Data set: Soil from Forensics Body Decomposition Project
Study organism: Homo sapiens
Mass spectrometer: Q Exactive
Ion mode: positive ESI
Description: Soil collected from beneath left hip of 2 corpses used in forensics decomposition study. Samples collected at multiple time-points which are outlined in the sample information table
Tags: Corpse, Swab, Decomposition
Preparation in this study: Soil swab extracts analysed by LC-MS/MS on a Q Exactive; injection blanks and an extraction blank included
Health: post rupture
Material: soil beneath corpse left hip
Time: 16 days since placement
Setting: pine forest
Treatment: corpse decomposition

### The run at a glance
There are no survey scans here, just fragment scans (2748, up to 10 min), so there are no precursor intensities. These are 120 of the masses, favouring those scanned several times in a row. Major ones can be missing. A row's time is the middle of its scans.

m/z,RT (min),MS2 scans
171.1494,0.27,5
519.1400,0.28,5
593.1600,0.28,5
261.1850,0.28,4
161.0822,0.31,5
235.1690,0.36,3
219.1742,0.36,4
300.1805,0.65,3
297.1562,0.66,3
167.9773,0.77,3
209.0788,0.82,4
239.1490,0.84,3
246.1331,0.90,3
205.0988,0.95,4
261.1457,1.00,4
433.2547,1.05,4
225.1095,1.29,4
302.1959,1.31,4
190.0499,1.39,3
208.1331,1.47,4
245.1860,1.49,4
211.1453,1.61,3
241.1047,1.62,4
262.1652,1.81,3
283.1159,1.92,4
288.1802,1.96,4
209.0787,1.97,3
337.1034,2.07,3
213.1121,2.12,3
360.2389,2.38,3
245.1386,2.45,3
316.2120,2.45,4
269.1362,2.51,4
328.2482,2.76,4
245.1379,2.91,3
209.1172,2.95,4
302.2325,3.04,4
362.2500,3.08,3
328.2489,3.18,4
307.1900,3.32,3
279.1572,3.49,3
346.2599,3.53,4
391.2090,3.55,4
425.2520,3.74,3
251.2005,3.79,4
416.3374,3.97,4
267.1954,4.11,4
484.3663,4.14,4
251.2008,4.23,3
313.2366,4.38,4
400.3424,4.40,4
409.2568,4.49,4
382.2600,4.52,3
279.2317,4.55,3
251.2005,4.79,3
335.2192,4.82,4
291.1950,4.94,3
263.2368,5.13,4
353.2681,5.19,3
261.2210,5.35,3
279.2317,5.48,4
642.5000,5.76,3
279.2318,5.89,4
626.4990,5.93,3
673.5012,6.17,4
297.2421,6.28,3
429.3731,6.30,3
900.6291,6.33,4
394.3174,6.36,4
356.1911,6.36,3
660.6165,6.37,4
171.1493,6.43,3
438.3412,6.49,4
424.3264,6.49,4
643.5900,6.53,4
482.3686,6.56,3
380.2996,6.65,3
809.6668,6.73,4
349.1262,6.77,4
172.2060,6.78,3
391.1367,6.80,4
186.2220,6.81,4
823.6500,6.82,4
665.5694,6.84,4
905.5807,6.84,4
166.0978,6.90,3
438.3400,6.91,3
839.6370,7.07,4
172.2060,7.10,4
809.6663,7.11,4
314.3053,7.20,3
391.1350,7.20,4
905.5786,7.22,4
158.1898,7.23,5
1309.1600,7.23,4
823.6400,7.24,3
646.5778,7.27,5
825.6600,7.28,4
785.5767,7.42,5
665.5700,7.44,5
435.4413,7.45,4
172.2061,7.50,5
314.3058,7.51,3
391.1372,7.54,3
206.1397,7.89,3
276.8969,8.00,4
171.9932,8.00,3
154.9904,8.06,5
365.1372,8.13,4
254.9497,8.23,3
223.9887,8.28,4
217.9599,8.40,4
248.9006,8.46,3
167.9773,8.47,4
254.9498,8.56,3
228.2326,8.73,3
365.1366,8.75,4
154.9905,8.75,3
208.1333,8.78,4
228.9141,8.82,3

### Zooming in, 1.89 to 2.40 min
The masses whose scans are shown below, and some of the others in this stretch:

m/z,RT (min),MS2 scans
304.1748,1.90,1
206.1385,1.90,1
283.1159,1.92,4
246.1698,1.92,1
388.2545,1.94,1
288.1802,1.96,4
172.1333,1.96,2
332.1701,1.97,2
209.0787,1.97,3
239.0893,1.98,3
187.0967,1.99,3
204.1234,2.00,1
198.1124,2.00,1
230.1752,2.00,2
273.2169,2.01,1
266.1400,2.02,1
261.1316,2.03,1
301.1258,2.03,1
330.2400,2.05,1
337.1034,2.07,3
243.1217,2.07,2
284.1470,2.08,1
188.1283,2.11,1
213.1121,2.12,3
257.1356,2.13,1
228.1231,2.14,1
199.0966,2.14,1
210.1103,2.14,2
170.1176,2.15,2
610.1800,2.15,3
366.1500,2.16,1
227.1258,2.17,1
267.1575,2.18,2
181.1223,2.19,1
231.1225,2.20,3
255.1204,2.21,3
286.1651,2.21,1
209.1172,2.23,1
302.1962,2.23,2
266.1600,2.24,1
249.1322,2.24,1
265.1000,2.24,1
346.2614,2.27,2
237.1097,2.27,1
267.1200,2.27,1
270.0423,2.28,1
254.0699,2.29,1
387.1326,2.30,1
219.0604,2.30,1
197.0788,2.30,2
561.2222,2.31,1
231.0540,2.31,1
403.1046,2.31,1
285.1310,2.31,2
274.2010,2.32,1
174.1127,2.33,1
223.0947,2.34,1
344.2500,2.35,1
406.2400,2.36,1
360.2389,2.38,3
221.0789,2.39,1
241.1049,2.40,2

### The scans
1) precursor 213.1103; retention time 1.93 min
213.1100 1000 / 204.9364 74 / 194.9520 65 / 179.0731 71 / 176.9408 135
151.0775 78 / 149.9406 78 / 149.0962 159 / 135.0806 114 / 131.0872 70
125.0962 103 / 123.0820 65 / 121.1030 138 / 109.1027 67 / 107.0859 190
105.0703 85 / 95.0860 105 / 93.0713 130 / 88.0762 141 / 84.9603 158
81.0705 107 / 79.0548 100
Low-mass fragments fit 149.0962 C10H13O+, 135.0806 C9H11O+, 125.0962 C8H13O+, 88.0762 C4H10NO+. No confident formula. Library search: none.

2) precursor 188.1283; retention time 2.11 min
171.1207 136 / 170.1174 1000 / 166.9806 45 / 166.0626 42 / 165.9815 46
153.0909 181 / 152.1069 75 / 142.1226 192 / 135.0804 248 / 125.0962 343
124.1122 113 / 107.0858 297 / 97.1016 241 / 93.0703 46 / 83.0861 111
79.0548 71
[M+H]+ of C9H17NO3; best candidate, uncertain: 9-amino-9-oxononanoic acid, NC(=O)CCCCCCCC(=O)O. Estimated probability 0.52. Class: Fatty Acyls.
Chance of each structure for C9H17NO3 [M+H]+: 52% 9-amino-9-oxononanoic acid, NC(=O)CCCCCCCC(=O)O; 7% 8-amino-7-oxononanoic acid, CC(N)C(=O)CCCCCC(=O)O; 5% 8-amino-2-methyl-8-oxooctanoic acid, CC(CCCCCC(N)=O)C(=O)O; 36% other
Peak assignments: m/z 170.1174 C9H16NO2+ loss of H2O; m/z 153.0909 C9H13O2+ loss of H2O + NH3; m/z 152.1069 C9H14NO+ loss of 2 H2O; m/z 142.1226 C8H16NO+ loss of CH2O2; m/z 135.0804 C9H11O+ loss of 2 H2O + NH3; m/z 125.0962 C8H13O+ loss of CH5NO2; m/z 124.1122 C8H14N+ loss of CH2O2 + H2O; m/z 107.0858 C8H11+; m/z 97.1016 C7H13+ loss of C2H5NO3; m/z 93.0703 C7H9+; m/z 83.0861 C6H11+; m/z 79.0548 C6H7+

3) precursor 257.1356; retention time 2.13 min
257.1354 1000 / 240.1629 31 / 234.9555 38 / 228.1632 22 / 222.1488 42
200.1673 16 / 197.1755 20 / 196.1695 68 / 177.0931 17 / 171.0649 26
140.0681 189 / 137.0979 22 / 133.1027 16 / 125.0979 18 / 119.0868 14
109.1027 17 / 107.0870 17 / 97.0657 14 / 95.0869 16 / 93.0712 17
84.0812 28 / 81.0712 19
No confident formula. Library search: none.

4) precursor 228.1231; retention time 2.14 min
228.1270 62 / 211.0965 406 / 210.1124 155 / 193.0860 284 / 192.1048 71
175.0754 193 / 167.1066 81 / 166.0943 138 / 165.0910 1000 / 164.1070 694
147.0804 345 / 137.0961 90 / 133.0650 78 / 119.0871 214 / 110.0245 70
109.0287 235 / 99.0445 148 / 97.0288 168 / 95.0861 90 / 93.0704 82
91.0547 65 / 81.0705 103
The ion is C11H18NO4+. Estimated probability 1.00.
Peak assignments: m/z 211.0965 C11H15O4+ loss of NH3; m/z 210.1124 C11H16NO3+ loss of H2O; m/z 193.0860 C11H13O3+ loss of H2O + NH3; m/z 175.0754 C11H11O2+ loss of 2 H2O + NH3; m/z 167.1066 C10H15O2+ loss of CH3NO2; m/z 165.0910 C10H13O2+ loss of CH5NO2; m/z 164.1070 C10H14NO+ loss of CH2O2 + H2O; m/z 147.0804 C10H11O+; m/z 137.0961 C9H13O+ loss of C2H5NO3; m/z 133.0650 C9H9O+; m/z 109.0287 C6H5O2+; m/z 99.0445 C5H7O2+; m/z 97.0288 C5H5O2+; m/z 95.0861 C7H11+; m/z 93.0704 C7H9+; m/z 91.0547 C7H7+; m/z 81.0705 C6H9+

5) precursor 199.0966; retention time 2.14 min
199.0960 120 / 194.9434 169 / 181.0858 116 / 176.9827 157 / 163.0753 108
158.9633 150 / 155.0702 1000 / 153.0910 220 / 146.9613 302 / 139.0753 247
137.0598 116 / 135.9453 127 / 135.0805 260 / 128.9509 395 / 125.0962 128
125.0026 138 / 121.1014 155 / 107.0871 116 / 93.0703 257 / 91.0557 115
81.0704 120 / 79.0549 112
Likely formula C10H14O4 ([M+H]+, ion C10H15O4+). Estimated probability 0.73.
Chance of each structure for C10H14O4 [M+H]+: 13% Stagonolide d, CC1OC(=O)CCC(O)C=CC2OC12; 87% other
Peak assignments: m/z 199.0960 C10H15O4+ precursor; m/z 181.0858 C10H13O3+ loss of H2O; m/z 163.0753 C10H11O2+ loss of 2 H2O; m/z 155.0702 C8H11O3+ loss of C2H4O; m/z 153.0910 C9H13O2+ loss of CH2O2; m/z 139.0753 C8H11O2+ loss of C2H4O2; m/z 137.0598 C8H9O2+ loss of C2H6O2; m/z 135.0805 C9H11O+ loss of CH2O2 + H2O; m/z 125.0962 C8H13O+ loss of C2H2O3; m/z 93.0703 C7H9+; m/z 81.0704 C6H9+; m/z 79.0549 C6H7+

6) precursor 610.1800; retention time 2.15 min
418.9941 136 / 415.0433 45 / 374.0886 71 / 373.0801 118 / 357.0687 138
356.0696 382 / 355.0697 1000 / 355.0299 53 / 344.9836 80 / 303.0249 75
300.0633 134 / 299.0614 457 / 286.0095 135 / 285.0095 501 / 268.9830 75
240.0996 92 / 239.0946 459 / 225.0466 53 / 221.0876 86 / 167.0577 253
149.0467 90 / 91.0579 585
Likely siloxane background ion. Estimated probability 0.95.

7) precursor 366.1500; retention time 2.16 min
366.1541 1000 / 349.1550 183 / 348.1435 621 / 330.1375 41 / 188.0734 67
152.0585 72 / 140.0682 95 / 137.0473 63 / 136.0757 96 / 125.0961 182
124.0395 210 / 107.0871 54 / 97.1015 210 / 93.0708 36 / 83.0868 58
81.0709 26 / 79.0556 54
Low-mass fragments fit 136.0757 C8H10NO+, 125.0961 C8H13O+, 124.0395 C6H6NO2+, 97.1015 C7H13+. No confident formula. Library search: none.

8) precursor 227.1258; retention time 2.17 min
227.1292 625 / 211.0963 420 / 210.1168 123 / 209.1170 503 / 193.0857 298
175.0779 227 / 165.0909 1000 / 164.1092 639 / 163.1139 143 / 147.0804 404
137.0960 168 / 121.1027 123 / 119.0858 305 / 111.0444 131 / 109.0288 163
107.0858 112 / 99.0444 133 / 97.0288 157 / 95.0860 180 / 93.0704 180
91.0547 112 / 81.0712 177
Low-mass fragments fit 137.0960 C9H13O+. No confident formula. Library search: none.

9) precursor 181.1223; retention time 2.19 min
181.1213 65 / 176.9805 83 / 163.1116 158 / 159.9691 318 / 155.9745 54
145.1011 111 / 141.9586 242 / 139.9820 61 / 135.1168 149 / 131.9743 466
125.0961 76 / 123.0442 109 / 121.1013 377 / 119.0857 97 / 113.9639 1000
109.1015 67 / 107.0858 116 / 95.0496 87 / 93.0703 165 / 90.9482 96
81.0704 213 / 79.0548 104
Likely formula C11H16O2 ([M+H]+, ion C11H17O2+). Some main peaks are unassigned, so the spectrum may be mixed.

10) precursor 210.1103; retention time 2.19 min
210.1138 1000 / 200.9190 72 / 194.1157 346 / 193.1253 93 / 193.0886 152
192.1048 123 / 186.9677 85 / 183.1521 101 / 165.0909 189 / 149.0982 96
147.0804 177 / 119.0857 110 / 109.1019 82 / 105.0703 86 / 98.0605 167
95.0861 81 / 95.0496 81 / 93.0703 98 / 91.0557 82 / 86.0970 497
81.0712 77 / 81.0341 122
Appears at about the same time as scan 2, and the two masses fit one molecule, C9H17NO3, as [M+H]+ there and [M+Na]+ here. Without that clue: Low-mass fragments fit 109.1019 C8H13+, 98.0605 C5H8NO+, 95.0861 C7H11+, 86.0970 C5H12N+. No confident formula. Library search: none.

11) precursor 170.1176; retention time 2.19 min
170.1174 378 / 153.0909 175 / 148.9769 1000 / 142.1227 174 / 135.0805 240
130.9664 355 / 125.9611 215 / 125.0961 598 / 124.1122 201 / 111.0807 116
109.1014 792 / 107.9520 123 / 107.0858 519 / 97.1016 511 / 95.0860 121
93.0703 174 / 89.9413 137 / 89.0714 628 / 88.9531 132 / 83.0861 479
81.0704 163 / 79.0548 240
Appears at about the same time as scan 2, and together they fit one molecule, C9H17NO3, as [M+H]+ there and [M+H-H2O]+ here. So this ion is probably C9H16NO2+.
Peak assignments: m/z 170.1174 C9H16NO2+ precursor; m/z 153.0909 C9H13O2+ loss of NH3; m/z 142.1227 C8H16NO+ loss of CO; m/z 135.0805 C9H11O+ loss of H2O + NH3; m/z 125.0961 C8H13O+ loss of CH3NO; m/z 124.1122 C8H14N+ loss of CH2O2; m/z 111.0807 C7H11O+ loss of C2H5NO; m/z 109.1014 C8H13+ loss of CH3NO2; m/z 107.0858 C8H11+ loss of CH5NO2; m/z 97.1016 C7H13+ loss of C2H3NO2; m/z 95.0860 C7H11+ loss of C2H5NO2; m/z 93.0703 C7H9+ loss of C2H7NO2; m/z 83.0861 C6H11+ loss of C3H5NO2; m/z 81.0704 C6H9+ loss of C3H7NO2; m/z 79.0548 C6H7+ loss of C3H9NO2

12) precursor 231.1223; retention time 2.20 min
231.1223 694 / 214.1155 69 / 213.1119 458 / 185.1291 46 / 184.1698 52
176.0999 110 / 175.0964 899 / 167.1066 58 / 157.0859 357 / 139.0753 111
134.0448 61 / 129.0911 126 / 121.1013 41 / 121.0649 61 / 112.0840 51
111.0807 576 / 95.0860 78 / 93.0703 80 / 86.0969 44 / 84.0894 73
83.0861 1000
Tentative composition C11H19O5+. Estimated probability 0.88.
Peak assignments: m/z 231.1223 C11H19O5+ precursor; m/z 213.1119 C11H17O4+ loss of H2O; m/z 175.0964 C8H15O4+ loss of C3H4O; m/z 167.1066 C10H15O2+ loss of CH2O2 + H2O; m/z 157.0859 C8H13O3+ loss of C3H6O2; m/z 139.0753 C8H11O2+ loss of C3H8O3; m/z 129.0911 C7H13O2+; m/z 121.0649 C8H9O+; m/z 111.0807 C7H11O+; m/z 95.0860 C7H11+; m/z 93.0703 C7H9+; m/z 83.0861 C6H11+

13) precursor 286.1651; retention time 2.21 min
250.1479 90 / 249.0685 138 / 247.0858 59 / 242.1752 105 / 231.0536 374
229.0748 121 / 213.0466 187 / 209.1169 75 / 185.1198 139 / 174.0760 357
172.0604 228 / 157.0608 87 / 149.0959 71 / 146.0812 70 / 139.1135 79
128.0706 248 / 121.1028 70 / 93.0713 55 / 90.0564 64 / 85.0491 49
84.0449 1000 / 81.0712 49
Tentative composition C14H24NO5+. Estimated probability 0.90. Class: Carboxylic acids and derivatives.
Peak assignments: m/z 242.1752 C13H24NO3+ loss of CO2; m/z 209.1169 C12H17O3+ loss of C2H7NO2; m/z 185.1198 C13H15N+•; m/z 174.0760 C7H12NO4+; m/z 172.0604 C7H10NO4+; m/z 149.0959 C10H13O+; m/z 146.0812 C6H12NO3+; m/z 128.0706 C6H10NO2+; m/z 84.0449 C4H6NO+

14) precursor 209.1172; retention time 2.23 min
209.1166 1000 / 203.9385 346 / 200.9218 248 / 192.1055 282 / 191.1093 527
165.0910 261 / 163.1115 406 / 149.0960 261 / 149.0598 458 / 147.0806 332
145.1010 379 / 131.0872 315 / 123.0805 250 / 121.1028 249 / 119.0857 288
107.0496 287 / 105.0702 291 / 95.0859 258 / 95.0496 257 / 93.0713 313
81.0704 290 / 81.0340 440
The ion is C12H17O3+. Estimated probability 1.00.
Peak assignments: m/z 209.1166 C12H17O3+ precursor; m/z 165.0910 C10H13O2+ loss of C2H4O; m/z 163.1115 C11H15O+ loss of CH2O2; m/z 149.0960 C10H13O+ loss of C2H4O2; m/z 149.0598 C9H9O2+ loss of C3H8O; m/z 147.0806 C10H11O+ loss of C2H6O2; m/z 145.1010 C11H13+ loss of CH2O2 + H2O; m/z 123.0805 C8H11O+ loss of C4H6O2; m/z 119.0857 C9H11+ loss of C3H6O3; m/z 107.0496 C7H7O+; m/z 105.0702 C8H9+; m/z 95.0859 C7H11+; m/z 95.0496 C6H7O+; m/z 81.0704 C6H9+; m/z 81.0340 C5H5O+

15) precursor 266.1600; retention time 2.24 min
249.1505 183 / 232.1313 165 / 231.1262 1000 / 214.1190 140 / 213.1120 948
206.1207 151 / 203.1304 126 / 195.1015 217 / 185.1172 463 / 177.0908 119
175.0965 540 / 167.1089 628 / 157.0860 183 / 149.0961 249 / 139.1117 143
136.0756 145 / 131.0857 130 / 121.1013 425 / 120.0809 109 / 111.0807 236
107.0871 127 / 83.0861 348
The ion is C11H24NO6+. Estimated probability 1.00. Class: Hydroxy acids and derivatives.
Peak assignments: m/z 213.1120 C11H17O4+ loss of 2 H2O + NH3; m/z 195.1015 C11H15O3+; m/z 185.1172 C10H17O3+; m/z 177.0908 C11H13O2+; m/z 175.0965 C8H15O4+ loss of C3H9NO2; m/z 157.0860 C8H13O3+; m/z 149.0961 C10H13O+; m/z 139.1117 C9H15O+; m/z 131.0857 C10H11+; m/z 111.0807 C7H11O+; m/z 83.0861 C6H11+

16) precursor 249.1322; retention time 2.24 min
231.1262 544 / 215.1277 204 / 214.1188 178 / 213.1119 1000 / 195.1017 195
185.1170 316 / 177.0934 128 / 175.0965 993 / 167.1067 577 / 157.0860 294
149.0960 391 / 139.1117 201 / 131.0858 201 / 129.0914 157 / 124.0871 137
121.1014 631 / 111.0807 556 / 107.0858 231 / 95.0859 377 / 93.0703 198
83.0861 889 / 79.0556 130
Tentatively the lipid MG 8:1;O2 (C11H20O6, [M+H]+). Estimated probability 0.54.
Peak assignments: m/z 213.1119 C11H17O4+ loss of 2 H2O; m/z 195.1017 C11H15O3+ loss of 3 H2O; m/z 185.1170 C10H17O3+ loss of CH2O2 + H2O; m/z 175.0965 C8H15O4+ loss of C3H6O2; m/z 167.1067 C10H15O2+; m/z 157.0860 C8H13O3+ loss of C3H8O3; m/z 149.0960 C10H13O+; m/z 139.1117 C9H15O+; m/z 131.0858 C10H11+; m/z 129.0914 C7H13O2+; m/z 111.0807 C7H11O+; m/z 107.0858 C8H11+; m/z 95.0859 C7H11+; m/z 93.0703 C7H9+; m/z 83.0861 C6H11+

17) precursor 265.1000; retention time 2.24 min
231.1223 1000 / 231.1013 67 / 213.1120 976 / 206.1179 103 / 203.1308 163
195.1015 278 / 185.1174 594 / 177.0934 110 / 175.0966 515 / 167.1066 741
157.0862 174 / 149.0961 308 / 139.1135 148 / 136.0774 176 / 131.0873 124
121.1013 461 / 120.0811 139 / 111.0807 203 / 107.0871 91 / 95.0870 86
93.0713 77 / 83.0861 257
Low-mass fragments fit 149.0961 C10H13O+, 120.0811 C8H10N+, 111.0807 C7H11O+, 83.0861 C6H11+. No confident formula. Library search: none.

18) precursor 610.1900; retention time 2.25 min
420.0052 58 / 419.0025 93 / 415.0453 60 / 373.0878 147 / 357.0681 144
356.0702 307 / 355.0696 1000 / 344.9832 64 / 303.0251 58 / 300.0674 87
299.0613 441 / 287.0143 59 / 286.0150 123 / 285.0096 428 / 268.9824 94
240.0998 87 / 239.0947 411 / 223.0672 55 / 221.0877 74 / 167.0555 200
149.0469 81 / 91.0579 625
Likely siloxane background ion. Estimated probability 0.95.

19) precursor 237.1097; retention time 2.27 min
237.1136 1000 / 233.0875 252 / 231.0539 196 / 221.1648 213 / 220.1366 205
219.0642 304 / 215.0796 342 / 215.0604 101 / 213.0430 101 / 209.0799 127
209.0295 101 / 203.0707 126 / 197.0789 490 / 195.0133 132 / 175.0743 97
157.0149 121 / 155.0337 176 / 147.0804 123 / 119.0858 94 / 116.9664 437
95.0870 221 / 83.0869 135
Precursor loses C2H4 to 209.0799. No confident formula. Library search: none.

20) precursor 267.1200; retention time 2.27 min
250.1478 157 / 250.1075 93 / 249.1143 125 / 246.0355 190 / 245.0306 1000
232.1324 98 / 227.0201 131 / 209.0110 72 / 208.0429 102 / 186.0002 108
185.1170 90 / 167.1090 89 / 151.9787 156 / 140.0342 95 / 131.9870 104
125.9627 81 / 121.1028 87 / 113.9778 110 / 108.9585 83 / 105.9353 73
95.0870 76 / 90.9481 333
No confident formula. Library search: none.

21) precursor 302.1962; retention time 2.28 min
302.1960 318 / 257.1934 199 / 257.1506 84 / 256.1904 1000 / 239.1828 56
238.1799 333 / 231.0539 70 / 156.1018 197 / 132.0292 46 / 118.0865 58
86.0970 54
Likely formula C15H27NO5 ([M+H]+, ion C15H28NO5+). Estimated probability 0.89. Class: Carboxylic acids and derivatives.
Peak assignments: m/z 302.1960 C15H28NO5+ precursor; m/z 256.1904 C14H26NO3+ loss of CH2O2; m/z 238.1799 C14H24NO2+ loss of CH2O2 + H2O; m/z 156.1018 C8H14NO2+; m/z 132.0292 C4H6NO4+; m/z 118.0865 C5H12NO2+; m/z 86.0970 C5H12N+

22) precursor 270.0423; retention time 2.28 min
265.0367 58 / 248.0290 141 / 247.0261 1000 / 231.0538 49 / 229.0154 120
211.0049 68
Likely metal adduct ion. Estimated probability 0.51.

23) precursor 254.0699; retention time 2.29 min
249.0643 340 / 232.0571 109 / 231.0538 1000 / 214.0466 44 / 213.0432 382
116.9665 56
Likely metal adduct ion. Estimated probability 0.73.

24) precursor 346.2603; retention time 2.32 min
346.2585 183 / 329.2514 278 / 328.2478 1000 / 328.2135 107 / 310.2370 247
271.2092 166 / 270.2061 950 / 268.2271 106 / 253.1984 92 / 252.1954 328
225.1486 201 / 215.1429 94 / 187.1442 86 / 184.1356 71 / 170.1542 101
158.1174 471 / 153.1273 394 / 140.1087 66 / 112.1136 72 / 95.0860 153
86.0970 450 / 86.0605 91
Likely formula C18H35NO5 ([M+H]+, ion C18H36NO5+). Estimated probability 0.91.
Chance of each structure for C18H35NO5 [M+H]+: 6% CC1CCCC(C)(O)CCCN(C)C(C)C(O)C(C)(O)COC1=O; 3% CC1CNC(C)C(O)C(C)(O)COC(=O)C(C)CCCC(C)(O)C1; 3% CCC1OC(=O)C(C)CCCC(C)(O)CCCNC(C)C(O)C1O; 88% other
Peak assignments: m/z 346.2585 C18H36NO5+ precursor; m/z 328.2478 C18H34NO4+ loss of H2O; m/z 310.2370 C18H32NO3+ loss of 2 H2O; m/z 270.2061 C15H28NO3+ loss of C3H8O2; m/z 268.2271 C16H30NO2+ loss of C2H6O3; m/z 252.1954 C15H26NO2+; m/z 215.1429 C15H19O+; m/z 170.1542 C10H20NO+; m/z 158.1174 C8H16NO2+; m/z 153.1273 C10H17O+; m/z 95.0860 C7H11+; m/z 86.0970 C5H12N+; m/z 86.0605 C4H8NO+

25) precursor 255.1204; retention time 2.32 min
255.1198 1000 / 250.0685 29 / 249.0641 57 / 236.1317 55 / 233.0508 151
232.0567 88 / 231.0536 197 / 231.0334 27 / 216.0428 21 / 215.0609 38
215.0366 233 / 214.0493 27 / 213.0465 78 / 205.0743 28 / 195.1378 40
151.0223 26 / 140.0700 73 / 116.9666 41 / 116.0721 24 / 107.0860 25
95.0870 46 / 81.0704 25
Tentative composition C11H20NaO5+. This spectrum alone may not be enough to confirm it.

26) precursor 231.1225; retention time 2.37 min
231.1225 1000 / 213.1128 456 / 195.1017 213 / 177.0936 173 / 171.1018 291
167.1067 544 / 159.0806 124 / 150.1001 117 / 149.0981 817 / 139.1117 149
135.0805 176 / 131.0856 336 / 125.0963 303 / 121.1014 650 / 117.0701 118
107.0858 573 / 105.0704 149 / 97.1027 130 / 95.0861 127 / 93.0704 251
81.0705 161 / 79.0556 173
Appears at about the same time as scan 16, and the two masses fit one molecule, C11H20O6, as [M+H]+ there and [M+H-H2O]+ here. The ion is then C11H19O5+.
Peak assignments: m/z 231.1225 C11H19O5+ precursor; m/z 213.1128 C11H17O4+ loss of H2O; m/z 195.1017 C11H15O3+ loss of 2 H2O; m/z 171.1018 C9H15O3+ loss of C2H4O2; m/z 167.1067 C10H15O2+ loss of CH2O2 + H2O; m/z 159.0806 C11H11O+; m/z 139.1117 C9H15O+ loss of C2H4O4; m/z 135.0805 C9H11O+; m/z 131.0856 C10H11+; m/z 125.0963 C8H13O+; m/z 117.0701 C9H9+; m/z 107.0858 C8H11+; m/z 105.0704 C8H9+; m/z 95.0861 C7H11+; m/z 93.0704 C7H9+; m/z 81.0705 C6H9+

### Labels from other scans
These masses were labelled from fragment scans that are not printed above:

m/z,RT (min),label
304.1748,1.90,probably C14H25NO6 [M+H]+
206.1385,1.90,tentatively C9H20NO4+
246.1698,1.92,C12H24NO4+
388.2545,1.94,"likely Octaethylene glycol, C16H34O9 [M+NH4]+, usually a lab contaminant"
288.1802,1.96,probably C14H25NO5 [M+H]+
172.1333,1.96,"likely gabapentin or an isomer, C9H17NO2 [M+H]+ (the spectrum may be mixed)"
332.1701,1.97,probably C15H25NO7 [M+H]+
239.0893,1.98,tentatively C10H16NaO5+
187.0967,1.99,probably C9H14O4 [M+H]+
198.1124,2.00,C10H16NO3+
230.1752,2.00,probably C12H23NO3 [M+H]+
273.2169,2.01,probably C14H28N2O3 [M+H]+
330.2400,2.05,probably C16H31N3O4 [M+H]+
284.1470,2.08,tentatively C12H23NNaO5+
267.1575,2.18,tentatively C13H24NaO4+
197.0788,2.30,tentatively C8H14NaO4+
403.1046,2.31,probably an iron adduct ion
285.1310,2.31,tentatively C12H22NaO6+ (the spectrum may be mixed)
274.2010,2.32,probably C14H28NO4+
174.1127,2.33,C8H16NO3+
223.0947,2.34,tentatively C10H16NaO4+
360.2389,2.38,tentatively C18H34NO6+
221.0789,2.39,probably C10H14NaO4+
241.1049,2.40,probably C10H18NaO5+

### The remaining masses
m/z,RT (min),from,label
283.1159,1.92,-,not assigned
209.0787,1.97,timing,probably [M+Na]+ of the molecule that gives 187.0967 (C9H14O4)
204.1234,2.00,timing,probably [M+NH4]+ of the molecule that gives 187.0967 (C9H14O4)
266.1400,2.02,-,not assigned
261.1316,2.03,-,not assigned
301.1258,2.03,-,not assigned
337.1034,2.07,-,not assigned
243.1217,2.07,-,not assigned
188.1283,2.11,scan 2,"tentatively 9-amino-9-oxononanoic acid, C9H17NO3 [M+H]+"
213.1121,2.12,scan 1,not assigned
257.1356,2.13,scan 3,not assigned
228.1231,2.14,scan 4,C11H18NO4+
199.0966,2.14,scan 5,probably C10H14O4 [M+H]+
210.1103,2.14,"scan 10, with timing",probably [M+Na]+ of the molecule that gives 188.1283 (tentatively 9-amino-9-oxononanoic acid)
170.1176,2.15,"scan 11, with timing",probably [M+H-H2O]+ of the molecule that gives 188.1283 (tentatively 9-amino-9-oxononanoic acid)
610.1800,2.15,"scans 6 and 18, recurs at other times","probably a siloxane background ion (perhaps background, or a peak's tail)"
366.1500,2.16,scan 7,not assigned
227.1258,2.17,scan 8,not assigned
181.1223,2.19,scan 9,probably C11H16O2 [M+H]+ (the spectrum may be mixed)
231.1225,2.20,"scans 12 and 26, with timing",probably [M+H-H2O]+ of the molecule that gives 249.1322 (tentatively MG 8:1;O2)
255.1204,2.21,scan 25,tentatively C11H20NaO5+
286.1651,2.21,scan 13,tentatively C14H24NO5+
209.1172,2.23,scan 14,C12H17O3+
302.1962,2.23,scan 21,probably C15H27NO5 [M+H]+
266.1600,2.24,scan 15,C11H24NO6+
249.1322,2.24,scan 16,"tentatively MG 8:1;O2, C11H20O6 [M+H]+"
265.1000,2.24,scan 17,not assigned
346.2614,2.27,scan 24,probably C18H35NO5 [M+H]+
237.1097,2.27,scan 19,not assigned
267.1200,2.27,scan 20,not assigned
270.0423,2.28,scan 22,probably a metal adduct ion
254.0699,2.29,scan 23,probably a metal adduct ion
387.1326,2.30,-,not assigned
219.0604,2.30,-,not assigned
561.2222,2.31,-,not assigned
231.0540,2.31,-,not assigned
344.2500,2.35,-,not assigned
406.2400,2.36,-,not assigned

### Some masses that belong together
- At 1.99 min, 3 masses probably come from one molecule, C9H14O4: 187.0967 [M+H]+, 209.0787 [M+Na]+ and 204.1234 [M+NH4]+.
- At 2.11 min, 3 masses probably come from one molecule, tentatively 9-amino-9-oxononanoic acid (C9H17NO3): 188.1283 [M+H]+, 210.1103 [M+Na]+ and 170.1176 [M+H-H2O]+.
- At 2.24 min, 2 masses probably come from one molecule, tentatively MG 8:1;O2 (C11H20O6): 249.1322 [M+H]+ and 231.1225 [M+H-H2O]+.